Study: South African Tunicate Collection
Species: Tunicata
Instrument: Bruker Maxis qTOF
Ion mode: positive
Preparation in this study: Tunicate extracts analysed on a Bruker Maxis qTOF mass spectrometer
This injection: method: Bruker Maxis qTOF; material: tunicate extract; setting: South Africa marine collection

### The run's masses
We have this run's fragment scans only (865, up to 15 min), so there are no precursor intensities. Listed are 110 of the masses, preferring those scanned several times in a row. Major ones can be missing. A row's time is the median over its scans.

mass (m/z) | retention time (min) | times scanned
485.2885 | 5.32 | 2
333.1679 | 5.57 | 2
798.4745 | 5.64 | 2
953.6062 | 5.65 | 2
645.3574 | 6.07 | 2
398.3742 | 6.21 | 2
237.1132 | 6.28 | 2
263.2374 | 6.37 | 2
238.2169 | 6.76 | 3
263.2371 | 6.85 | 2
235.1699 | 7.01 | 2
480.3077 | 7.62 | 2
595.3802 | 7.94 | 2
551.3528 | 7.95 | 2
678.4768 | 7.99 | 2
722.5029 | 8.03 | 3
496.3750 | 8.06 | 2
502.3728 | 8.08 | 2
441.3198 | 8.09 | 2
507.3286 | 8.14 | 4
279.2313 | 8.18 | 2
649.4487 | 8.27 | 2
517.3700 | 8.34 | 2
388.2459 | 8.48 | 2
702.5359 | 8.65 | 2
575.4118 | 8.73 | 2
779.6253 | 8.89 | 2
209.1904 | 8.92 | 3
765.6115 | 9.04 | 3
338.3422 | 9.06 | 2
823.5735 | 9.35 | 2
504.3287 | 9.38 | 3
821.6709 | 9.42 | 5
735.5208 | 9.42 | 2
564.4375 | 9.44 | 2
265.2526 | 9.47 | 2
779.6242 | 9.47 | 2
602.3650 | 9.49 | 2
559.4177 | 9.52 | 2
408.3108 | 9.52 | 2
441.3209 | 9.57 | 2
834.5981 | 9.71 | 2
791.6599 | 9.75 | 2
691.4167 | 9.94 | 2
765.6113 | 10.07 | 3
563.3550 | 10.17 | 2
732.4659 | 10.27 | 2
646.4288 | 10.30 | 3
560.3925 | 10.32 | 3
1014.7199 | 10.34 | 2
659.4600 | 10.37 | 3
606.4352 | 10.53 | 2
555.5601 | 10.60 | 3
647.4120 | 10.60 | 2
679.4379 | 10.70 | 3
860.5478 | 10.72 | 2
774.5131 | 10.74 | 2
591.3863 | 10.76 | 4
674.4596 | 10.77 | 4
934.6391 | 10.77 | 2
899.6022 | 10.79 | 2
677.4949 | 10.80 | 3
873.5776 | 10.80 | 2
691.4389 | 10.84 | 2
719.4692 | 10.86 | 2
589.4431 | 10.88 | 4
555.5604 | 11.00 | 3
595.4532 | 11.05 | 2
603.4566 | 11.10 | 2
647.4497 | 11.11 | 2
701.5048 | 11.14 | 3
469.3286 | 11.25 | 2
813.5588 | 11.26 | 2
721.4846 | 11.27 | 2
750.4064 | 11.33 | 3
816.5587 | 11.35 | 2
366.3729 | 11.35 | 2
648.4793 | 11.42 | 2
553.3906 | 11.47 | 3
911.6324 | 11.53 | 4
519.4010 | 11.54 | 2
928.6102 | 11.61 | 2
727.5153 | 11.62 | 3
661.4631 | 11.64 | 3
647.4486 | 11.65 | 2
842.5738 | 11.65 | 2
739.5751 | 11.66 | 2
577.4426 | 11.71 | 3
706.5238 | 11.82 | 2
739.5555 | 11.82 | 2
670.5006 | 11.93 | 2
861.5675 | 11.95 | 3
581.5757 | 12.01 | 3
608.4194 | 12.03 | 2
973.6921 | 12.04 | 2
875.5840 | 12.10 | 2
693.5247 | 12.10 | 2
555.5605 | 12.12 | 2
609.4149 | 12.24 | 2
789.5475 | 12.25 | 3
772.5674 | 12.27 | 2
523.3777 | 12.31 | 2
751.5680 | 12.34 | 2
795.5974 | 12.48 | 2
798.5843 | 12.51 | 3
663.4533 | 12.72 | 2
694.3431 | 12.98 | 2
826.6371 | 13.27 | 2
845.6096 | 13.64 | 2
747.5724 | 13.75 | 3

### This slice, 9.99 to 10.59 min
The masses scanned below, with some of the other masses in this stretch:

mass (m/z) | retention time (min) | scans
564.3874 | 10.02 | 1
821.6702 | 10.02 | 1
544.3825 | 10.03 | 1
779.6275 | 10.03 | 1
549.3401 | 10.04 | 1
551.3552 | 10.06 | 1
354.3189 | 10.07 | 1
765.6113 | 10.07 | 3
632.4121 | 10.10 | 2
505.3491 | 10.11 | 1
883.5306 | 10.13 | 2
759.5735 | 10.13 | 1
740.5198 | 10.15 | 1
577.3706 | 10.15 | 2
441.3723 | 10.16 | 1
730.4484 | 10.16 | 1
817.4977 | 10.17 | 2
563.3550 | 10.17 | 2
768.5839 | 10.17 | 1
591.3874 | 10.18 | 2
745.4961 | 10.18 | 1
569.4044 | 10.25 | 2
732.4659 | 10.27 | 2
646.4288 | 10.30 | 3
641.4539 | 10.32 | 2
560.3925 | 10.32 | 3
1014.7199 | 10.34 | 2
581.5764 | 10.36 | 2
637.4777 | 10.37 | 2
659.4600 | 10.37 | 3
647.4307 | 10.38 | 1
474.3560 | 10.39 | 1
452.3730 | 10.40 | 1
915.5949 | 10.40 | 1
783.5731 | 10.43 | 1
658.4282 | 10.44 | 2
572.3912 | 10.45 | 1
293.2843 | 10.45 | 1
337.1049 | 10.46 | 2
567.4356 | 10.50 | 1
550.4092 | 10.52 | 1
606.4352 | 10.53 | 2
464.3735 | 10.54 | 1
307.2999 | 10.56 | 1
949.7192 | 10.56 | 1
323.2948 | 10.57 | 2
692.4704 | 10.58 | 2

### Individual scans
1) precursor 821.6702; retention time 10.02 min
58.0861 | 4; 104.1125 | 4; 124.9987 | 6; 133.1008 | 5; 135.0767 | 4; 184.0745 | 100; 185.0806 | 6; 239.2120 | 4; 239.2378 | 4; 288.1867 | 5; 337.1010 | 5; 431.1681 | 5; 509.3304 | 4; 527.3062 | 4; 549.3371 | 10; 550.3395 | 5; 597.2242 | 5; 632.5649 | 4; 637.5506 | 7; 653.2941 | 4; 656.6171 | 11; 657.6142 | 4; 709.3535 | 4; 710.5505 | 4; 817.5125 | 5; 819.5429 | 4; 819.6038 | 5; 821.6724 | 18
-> C45H94N2O8P+; most likely C45H90NO8P as [M+NH4]+. No structure assigned. Estimated probability 0.74.
Peak formulas, by exact mass:
  821.6724: C45H94N2O8P+ (precursor)
  637.5506: C36H78O6P+
  239.2378: C16H31O+
  239.2120: C14H27N2O+
  184.0745: C5H15NO4P+
  135.0767: C4H11N2O3+
  133.1008: C10H13+

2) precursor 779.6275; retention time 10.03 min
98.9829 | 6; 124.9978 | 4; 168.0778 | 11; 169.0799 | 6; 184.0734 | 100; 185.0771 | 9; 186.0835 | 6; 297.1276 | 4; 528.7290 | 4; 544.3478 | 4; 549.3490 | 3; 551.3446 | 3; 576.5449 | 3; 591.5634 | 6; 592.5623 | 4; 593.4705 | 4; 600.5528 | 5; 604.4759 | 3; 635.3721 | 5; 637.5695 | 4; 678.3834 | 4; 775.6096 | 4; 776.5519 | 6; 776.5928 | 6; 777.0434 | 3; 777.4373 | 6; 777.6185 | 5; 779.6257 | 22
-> Best ion formula, uncertain: C42H88N2O8P+. This scan alone may not settle the call. Estimated probability 0.72.
Peak formulas, by exact mass:
  779.6257: C42H88N2O8P+ (precursor)
  184.0734: C5H15NO4P+
  168.0778: C5H15NO3P+
  124.9978: C4HN2O3+

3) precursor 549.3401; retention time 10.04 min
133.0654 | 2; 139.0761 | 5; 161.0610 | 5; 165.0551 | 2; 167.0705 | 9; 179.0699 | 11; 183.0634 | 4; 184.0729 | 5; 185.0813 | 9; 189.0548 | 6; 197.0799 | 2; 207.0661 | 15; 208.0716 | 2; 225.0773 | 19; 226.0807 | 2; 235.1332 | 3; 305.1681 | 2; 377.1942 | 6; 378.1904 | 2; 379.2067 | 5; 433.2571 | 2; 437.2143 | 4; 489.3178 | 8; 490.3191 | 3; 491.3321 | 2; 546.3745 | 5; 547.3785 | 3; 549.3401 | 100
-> Best ion formula, uncertain: C29H50NaO8+. Estimated probability 0.63.
Peak formulas, by exact mass:
  549.3401: C29H50NaO8+ (precursor)
  491.3321: C27H48NaO6+ (C2H2O2 lost)
  489.3178: C27H46NaO6+ (C2H4O2 lost)
  437.2143: C21H34NaO8+
  433.2571: C23H38NaO6+
  377.1942: C19H30NaO6+
  235.1332: C14H19O3+
  225.0773: C11H13O5+
  207.0661: C11H11O4+
  189.0548: C11H9O3+
  185.0813: C9H13O4+
  183.0634: C7H12NaO4+
  179.0699: C10H11O3+
  167.0705: C9H11O3+
  165.0551: C9H9O3+
  161.0610: C10H9O2+
  139.0761: C8H11O2+
  133.0654: C9H9O+

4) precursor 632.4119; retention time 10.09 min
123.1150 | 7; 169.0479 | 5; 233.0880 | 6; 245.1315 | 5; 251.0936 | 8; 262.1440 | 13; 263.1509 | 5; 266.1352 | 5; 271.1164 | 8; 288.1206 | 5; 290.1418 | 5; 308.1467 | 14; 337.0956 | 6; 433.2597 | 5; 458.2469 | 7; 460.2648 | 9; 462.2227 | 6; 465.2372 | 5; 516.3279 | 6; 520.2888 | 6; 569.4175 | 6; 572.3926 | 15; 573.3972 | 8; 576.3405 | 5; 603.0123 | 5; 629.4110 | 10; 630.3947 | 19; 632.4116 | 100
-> Mass differences fit C2H4O2 to 572.3926.

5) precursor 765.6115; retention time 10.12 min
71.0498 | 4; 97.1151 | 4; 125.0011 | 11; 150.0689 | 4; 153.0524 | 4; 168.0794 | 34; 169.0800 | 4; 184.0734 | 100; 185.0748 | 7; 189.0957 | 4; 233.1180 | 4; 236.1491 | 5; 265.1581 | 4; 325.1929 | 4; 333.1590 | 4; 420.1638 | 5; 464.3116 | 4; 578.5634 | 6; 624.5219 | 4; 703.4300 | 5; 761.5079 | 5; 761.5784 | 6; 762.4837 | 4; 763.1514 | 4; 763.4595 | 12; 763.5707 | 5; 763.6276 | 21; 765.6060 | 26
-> Likely the lipid PC 33:0 (C41H82NO8P, [M+NH4]+). Estimated probability 0.74.
Peak formulas, by exact mass:
  765.6060: C41H86N2O8P+ (precursor)
  236.1491: C10H22NO5+
  184.0734: C5H15NO4P+
  168.0794: C5H15NO3P+
  125.0011: C2H6O4P+

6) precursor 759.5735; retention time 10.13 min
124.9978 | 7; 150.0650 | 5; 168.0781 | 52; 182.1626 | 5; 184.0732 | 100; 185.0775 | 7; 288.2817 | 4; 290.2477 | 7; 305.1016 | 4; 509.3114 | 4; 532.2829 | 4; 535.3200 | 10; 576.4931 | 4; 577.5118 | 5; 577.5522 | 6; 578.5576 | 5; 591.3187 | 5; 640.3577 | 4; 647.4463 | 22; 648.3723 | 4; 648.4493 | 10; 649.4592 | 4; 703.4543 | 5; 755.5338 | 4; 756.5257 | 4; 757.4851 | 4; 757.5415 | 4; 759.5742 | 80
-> A weak lead: PC 34:2, C42H80NO8P, [M+H]+. What was isolated is the M+1 isotope of that ion. Estimated probability 0.57.

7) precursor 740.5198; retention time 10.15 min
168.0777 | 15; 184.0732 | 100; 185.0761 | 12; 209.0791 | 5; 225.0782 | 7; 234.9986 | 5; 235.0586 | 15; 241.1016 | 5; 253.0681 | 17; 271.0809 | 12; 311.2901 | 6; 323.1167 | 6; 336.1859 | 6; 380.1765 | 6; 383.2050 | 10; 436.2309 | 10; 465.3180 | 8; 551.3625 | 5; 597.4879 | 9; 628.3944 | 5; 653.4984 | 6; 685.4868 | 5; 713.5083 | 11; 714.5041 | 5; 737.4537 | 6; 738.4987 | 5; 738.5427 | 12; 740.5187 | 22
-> Best ion formula, uncertain: C41H75NO8P+. Estimated probability 0.74.
Peak formulas, by exact mass:
  740.5187: C41H75NO8P+ (precursor)
  714.5041: C39H73NO8P+ (C2H2 lost)
  713.5083: C40H74O8P+ (HCN lost)
  685.4868: C38H70O8P+ (C3H5N lost)
  628.3944: C33H59NO8P+
  241.1016: C19H13+
  235.0586: C5H16O8P+
  184.0732: C5H15NO4P+
  168.0777: C5H15NO3P+

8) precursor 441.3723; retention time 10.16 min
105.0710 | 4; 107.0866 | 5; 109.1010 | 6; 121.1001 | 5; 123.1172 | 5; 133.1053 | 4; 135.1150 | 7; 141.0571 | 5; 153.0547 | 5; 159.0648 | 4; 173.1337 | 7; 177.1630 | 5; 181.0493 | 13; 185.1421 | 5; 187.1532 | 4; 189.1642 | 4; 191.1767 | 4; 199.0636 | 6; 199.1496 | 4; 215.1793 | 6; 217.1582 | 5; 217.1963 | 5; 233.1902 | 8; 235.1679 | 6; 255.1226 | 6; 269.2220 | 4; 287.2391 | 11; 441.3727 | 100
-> Composition C30H49O2+; not identified further. Estimated probability 0.98.
Peak formulas, by exact mass:
  441.3727: C30H49O2+ (precursor)
  287.2391: C20H31O+
  235.1679: C15H23O2+
  233.1902: C16H25O+
  217.1963: C16H25+
  217.1582: C15H21O+
  215.1793: C16H23+
  199.1496: C15H19+
  189.1642: C14H21+
  177.1630: C13H21+
  173.1337: C13H17+
  123.1172: C9H15+
  121.1001: C9H13+
  109.1010: C8H13+
  107.0866: C8H11+
  105.0710: C8H9+

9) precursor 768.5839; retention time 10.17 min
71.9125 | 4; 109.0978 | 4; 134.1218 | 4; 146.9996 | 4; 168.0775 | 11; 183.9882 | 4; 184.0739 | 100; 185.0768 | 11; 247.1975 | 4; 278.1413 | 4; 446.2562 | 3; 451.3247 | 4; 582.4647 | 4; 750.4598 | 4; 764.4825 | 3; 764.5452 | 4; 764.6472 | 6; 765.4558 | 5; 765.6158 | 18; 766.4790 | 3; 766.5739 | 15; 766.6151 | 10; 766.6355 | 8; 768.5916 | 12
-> Best ion formula, uncertain: C44H83NO7P+. Estimated probability 0.57.
Peak formulas, by exact mass:
  768.5916: C44H83NO7P+ (precursor)
  582.4647: C34H65NO4P+
  278.1413: C15H20NO4+
  184.0739: C5H15NO4P+
  168.0775: C5H15NO3P+

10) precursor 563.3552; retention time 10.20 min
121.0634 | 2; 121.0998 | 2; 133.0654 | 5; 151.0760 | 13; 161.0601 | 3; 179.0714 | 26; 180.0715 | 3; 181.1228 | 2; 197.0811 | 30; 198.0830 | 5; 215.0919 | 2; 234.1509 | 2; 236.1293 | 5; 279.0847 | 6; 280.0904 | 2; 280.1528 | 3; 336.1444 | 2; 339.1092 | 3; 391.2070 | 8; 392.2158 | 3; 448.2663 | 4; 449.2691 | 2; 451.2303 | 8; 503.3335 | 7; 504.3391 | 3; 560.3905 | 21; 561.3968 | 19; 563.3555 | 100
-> Best ion formula, uncertain: C30H52NaO8+. Estimated probability 0.71.
Peak formulas, by exact mass:
  563.3555: C30H52NaO8+ (precursor)
  503.3335: C28H48NaO6+ (C2H4O2 lost)
  451.2303: C22H36NaO8+
  391.2070: C20H32NaO6+
  215.0919: C10H15O5+
  197.0811: C10H13O4+
  181.1228: C11H17O2+
  179.0714: C10H11O3+
  161.0601: C10H9O2+
  151.0760: C9H11O2+
  133.0654: C9H9O+
  121.0634: C6H10NaO+

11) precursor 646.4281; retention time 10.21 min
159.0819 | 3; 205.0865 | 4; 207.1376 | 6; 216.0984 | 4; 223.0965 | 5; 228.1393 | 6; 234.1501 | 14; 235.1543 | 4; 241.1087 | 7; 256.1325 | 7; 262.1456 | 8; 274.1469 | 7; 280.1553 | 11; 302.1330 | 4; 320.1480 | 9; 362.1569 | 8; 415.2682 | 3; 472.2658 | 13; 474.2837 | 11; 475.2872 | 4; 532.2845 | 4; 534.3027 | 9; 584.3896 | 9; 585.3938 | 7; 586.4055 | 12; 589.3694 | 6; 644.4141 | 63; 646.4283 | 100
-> Best ion formula, uncertain: C35H61NNaO8+. This scan alone may not settle the call. Estimated probability 0.65.
Peak formulas, by exact mass:
  646.4283: C35H61NNaO8+ (precursor)
  589.3694: C32H54NaO8+ (C3H7N lost)
  586.4055: C33H57NNaO6+ (C2H4O2 lost)
  584.3896: C33H55NNaO6+ (C2H6O2 lost)
  534.3027: C27H45NNaO8+
  474.2837: C25H41NNaO6+
  472.2658: C25H39NNaO6+
  362.1569: C17H25NNaO6+
  280.1553: C15H22NO4+
  262.1456: C15H20NO3+
  241.1087: C12H17O5+
  234.1501: C14H20NO2+
  228.1393: C15H18NO+
  223.0965: C12H15O4+
  216.0984: C11H15NNaO2+
  205.0865: C12H13O3+
  159.0819: C11H11O+

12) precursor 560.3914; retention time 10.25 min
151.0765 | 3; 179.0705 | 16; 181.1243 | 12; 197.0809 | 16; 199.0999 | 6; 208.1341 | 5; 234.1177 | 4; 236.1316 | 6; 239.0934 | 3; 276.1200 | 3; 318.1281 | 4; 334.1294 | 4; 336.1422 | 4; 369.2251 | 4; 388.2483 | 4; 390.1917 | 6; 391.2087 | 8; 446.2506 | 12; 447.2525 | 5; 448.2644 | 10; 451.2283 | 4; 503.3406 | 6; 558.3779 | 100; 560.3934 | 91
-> Best ion formula, uncertain: C31H55NNaO6+. This scan alone may not settle the call.

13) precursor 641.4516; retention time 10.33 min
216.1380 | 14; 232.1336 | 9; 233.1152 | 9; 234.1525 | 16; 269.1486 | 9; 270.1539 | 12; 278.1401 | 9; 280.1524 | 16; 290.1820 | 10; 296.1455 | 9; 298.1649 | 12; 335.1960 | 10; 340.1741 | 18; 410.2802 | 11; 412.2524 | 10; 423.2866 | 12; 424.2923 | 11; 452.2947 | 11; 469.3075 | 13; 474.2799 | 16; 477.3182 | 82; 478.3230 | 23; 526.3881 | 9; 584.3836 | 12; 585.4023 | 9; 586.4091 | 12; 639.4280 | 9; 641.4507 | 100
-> Best ion formula, uncertain: C36H62N2NaO6+. This ion alone may not settle the call. Estimated probability 0.82.
Peak formulas, by exact mass:
  641.4507: C36H62N2NaO6+ (precursor)
  474.2799: C25H41NNaO6+
  469.3075: C26H42N2NaO4+
  280.1524: C13H23NNaO4+
  278.1401: C15H20NO4+
  232.1336: C14H18NO2+

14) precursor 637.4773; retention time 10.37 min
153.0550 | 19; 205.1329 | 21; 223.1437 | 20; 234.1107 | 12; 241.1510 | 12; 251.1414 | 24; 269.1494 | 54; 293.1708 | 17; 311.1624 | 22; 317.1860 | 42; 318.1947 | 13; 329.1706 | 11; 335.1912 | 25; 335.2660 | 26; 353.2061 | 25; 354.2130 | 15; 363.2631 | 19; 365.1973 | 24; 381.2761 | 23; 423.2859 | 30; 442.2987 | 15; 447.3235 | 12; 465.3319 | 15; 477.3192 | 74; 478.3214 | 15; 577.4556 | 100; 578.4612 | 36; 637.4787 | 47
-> C36H65N2O7+; most likely C36H64N2O7 as [M+H]+. No structure assigned. This ion alone may not settle the call. Estimated probability 0.85.
Peak formulas, by exact mass:
  637.4787: C36H65N2O7+ (precursor)
  577.4556: C34H61N2O5+ (C2H4O2 lost)
  477.3192: C28H45O6+
  465.3319: C26H45N2O5+
  447.3235: C26H43N2O4+
  423.2859: C23H39N2O5+
  381.2761: C21H37N2O4+
  365.1973: C20H29O6+
  363.2631: C21H35N2O3+
  353.2061: C18H29N2O5+
  329.1706: C15H25N2O6+
  317.1860: C18H25N2O3+
  293.1708: C12H25N2O6+
  269.1494: C13H21N2O4+
  251.1414: C13H19N2O3+
  223.1437: C12H19N2O2+
  205.1329: C12H17N2O+
  153.0550: C8H9O3+

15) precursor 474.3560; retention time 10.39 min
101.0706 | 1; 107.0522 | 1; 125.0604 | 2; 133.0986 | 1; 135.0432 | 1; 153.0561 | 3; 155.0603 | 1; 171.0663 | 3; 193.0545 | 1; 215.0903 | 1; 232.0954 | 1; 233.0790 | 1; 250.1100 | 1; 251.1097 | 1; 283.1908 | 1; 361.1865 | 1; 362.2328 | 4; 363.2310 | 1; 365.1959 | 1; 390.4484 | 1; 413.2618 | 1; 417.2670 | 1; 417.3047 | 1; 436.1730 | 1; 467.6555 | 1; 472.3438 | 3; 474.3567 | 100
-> Best ion formula, uncertain: C29H48NO4+. This scan alone may not settle the call.

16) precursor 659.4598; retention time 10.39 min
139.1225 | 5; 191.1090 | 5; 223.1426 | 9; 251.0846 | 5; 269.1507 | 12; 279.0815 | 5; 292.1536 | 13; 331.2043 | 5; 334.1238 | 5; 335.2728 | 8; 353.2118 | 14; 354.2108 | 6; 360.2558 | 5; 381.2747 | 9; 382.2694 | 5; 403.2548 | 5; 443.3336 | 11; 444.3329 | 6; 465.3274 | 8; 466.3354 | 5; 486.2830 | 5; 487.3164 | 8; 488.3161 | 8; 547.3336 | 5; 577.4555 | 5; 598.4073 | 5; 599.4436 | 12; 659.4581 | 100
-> Elutes with scan 14, and the two masses fit one molecule, C36H64N2O7, as [M+H]+ there and [M+Na]+ here. That would make the ion C36H64N2NaO7+.
Peak formulas, by exact mass:
  659.4581: C36H64N2NaO7+ (precursor)
  598.4073: C34H57NNaO6+ (C2H7NO lost)
  547.3336: C28H48N2NaO7+
  487.3164: C26H44N2NaO5+
  486.2830: C26H41NNaO6+
  465.3274: C24H46N2NaO5+
  443.3336: C23H48NaO6+
  360.2558: C22H34NO3+
  223.1426: C10H20N2NaO2+
  139.1225: C8H15N2+

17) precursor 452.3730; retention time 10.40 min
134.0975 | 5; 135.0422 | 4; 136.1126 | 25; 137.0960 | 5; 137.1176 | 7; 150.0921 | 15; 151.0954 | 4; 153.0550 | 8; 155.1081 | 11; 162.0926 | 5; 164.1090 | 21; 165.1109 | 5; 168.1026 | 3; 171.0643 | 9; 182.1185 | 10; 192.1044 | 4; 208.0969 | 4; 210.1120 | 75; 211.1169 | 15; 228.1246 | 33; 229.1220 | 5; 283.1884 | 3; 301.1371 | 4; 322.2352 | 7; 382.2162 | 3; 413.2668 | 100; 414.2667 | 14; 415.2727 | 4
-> By mass alone: 155.1081 C9H15O2+, 136.1126 C9H14N+.

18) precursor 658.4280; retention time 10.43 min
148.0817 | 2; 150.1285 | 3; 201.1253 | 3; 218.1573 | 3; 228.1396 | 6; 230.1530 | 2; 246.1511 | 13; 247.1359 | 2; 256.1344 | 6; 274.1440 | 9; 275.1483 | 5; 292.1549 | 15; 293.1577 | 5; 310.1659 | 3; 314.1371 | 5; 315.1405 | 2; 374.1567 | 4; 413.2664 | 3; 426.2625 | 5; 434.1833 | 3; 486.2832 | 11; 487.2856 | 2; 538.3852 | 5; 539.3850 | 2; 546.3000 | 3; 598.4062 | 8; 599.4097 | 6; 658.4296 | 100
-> Mass differences fit C2H4O2 to 598.4062. By mass alone: 150.1285 C10H16N+.

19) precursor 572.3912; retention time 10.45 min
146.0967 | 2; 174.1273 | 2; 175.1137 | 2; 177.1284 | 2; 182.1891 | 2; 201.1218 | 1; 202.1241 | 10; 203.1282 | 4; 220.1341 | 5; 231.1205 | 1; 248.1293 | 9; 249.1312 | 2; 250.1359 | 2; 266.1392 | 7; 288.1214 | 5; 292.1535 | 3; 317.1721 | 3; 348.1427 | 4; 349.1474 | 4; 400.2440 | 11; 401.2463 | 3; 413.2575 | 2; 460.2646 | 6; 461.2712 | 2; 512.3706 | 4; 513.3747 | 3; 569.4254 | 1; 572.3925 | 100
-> Mass differences fit C2H4O2 to 512.3706. By mass alone: 146.0967 C10H12N+. Candidate ion formulas, none certain: C29H54N3O8+ 0.13.

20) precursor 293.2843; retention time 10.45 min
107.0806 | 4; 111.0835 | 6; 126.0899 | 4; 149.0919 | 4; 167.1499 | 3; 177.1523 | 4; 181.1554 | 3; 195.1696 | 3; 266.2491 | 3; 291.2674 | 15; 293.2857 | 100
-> No annotation.

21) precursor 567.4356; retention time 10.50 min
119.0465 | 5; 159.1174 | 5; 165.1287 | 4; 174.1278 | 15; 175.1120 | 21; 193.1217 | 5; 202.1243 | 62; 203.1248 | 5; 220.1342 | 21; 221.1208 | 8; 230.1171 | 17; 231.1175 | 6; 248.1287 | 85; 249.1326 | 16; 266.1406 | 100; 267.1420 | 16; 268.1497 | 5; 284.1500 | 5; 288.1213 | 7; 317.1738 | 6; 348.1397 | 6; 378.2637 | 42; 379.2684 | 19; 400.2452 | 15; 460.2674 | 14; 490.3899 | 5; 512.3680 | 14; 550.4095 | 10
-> Candidate ion formulas, none certain: C32H59N2O6+ 0.72. If right, neutral C32H55NO6, [M+NH4]+. Assuming C32H59N2O6+: fragments: 550.4095 C32H56NO6+, 490.3899 C30H52NO4+, 378.2637 C22H36NO4+, 317.1738 C14H25N2O6+, 288.1213 C16H18NO4+, 284.1500 C14H22NO5+, 266.1406 C14H20NO4+, 248.1287 C14H18NO3+, 230.1171 C14H16NO2+, 220.1342 C13H18NO2+, 202.1243 C13H16NO+, 193.1217 C12H17O2+, 175.1120 C12H15O+, 174.1278 C12H16N+, 165.1287 C11H17O+, 159.1174 C12H15+, 119.0465 C3H7N2O3+.

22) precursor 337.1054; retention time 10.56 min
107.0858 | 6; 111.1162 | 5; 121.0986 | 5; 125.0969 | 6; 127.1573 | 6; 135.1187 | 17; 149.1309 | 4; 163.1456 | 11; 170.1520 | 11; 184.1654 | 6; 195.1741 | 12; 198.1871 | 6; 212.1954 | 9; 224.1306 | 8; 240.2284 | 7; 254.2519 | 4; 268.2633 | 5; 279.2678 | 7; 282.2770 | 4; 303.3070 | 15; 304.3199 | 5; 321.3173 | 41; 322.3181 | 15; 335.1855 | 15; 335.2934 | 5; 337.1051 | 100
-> By mass alone: 111.1162 C8H15+, 107.0858 C8H11+.

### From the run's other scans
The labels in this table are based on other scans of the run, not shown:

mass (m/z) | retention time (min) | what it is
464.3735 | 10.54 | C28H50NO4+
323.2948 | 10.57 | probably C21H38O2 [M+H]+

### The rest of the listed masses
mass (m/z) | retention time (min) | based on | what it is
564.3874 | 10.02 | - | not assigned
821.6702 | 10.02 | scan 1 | probably C45H90NO8P [M+NH4]+
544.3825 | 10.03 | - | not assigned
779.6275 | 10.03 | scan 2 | tentatively C42H88N2O8P+
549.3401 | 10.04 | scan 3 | tentatively C29H50NaO8+
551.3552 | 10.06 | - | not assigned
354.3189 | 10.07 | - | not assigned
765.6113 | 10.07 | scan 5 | likely PC 33:0, C41H82NO8P [M+NH4]+
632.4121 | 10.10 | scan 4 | not assigned
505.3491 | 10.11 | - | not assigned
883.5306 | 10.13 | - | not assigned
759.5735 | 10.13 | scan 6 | perhaps an isotope peak of C42H81NO8P+
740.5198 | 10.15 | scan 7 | tentatively C41H75NO8P+
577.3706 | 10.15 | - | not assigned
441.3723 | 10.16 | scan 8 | C30H49O2+
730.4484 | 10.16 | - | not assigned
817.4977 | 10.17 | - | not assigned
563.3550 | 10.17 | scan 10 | tentatively C30H52NaO8+
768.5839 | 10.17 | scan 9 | tentatively C44H83NO7P+
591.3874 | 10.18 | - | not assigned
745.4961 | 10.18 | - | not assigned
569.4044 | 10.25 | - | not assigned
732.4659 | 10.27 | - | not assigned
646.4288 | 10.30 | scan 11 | tentatively C35H61NNaO8+
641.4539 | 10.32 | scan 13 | tentatively C36H62N2NaO6+
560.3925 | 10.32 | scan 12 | tentatively C31H55NNaO6+
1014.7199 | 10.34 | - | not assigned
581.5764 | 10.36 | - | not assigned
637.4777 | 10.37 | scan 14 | probably C36H64N2O7 [M+H]+
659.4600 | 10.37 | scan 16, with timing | probably [M+Na]+ of the molecule that gives 637.4777 (C36H64N2O7)
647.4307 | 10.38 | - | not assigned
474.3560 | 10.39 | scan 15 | tentatively C29H48NO4+
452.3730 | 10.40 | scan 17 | not assigned
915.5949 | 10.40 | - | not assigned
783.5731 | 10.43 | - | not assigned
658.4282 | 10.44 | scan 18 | not assigned
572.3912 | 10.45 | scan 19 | not assigned
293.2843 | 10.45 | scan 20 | not assigned
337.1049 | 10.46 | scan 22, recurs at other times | not assigned (perhaps background, or a peak's tail)
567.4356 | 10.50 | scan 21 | not assigned
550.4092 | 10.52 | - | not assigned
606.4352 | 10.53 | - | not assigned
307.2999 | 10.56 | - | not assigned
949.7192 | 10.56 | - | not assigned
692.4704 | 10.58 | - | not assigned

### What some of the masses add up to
- At 10.37 min, 2 masses probably come from one molecule, C36H64N2O7: 637.4777 [M+H]+ and 659.4600 [M+Na]+.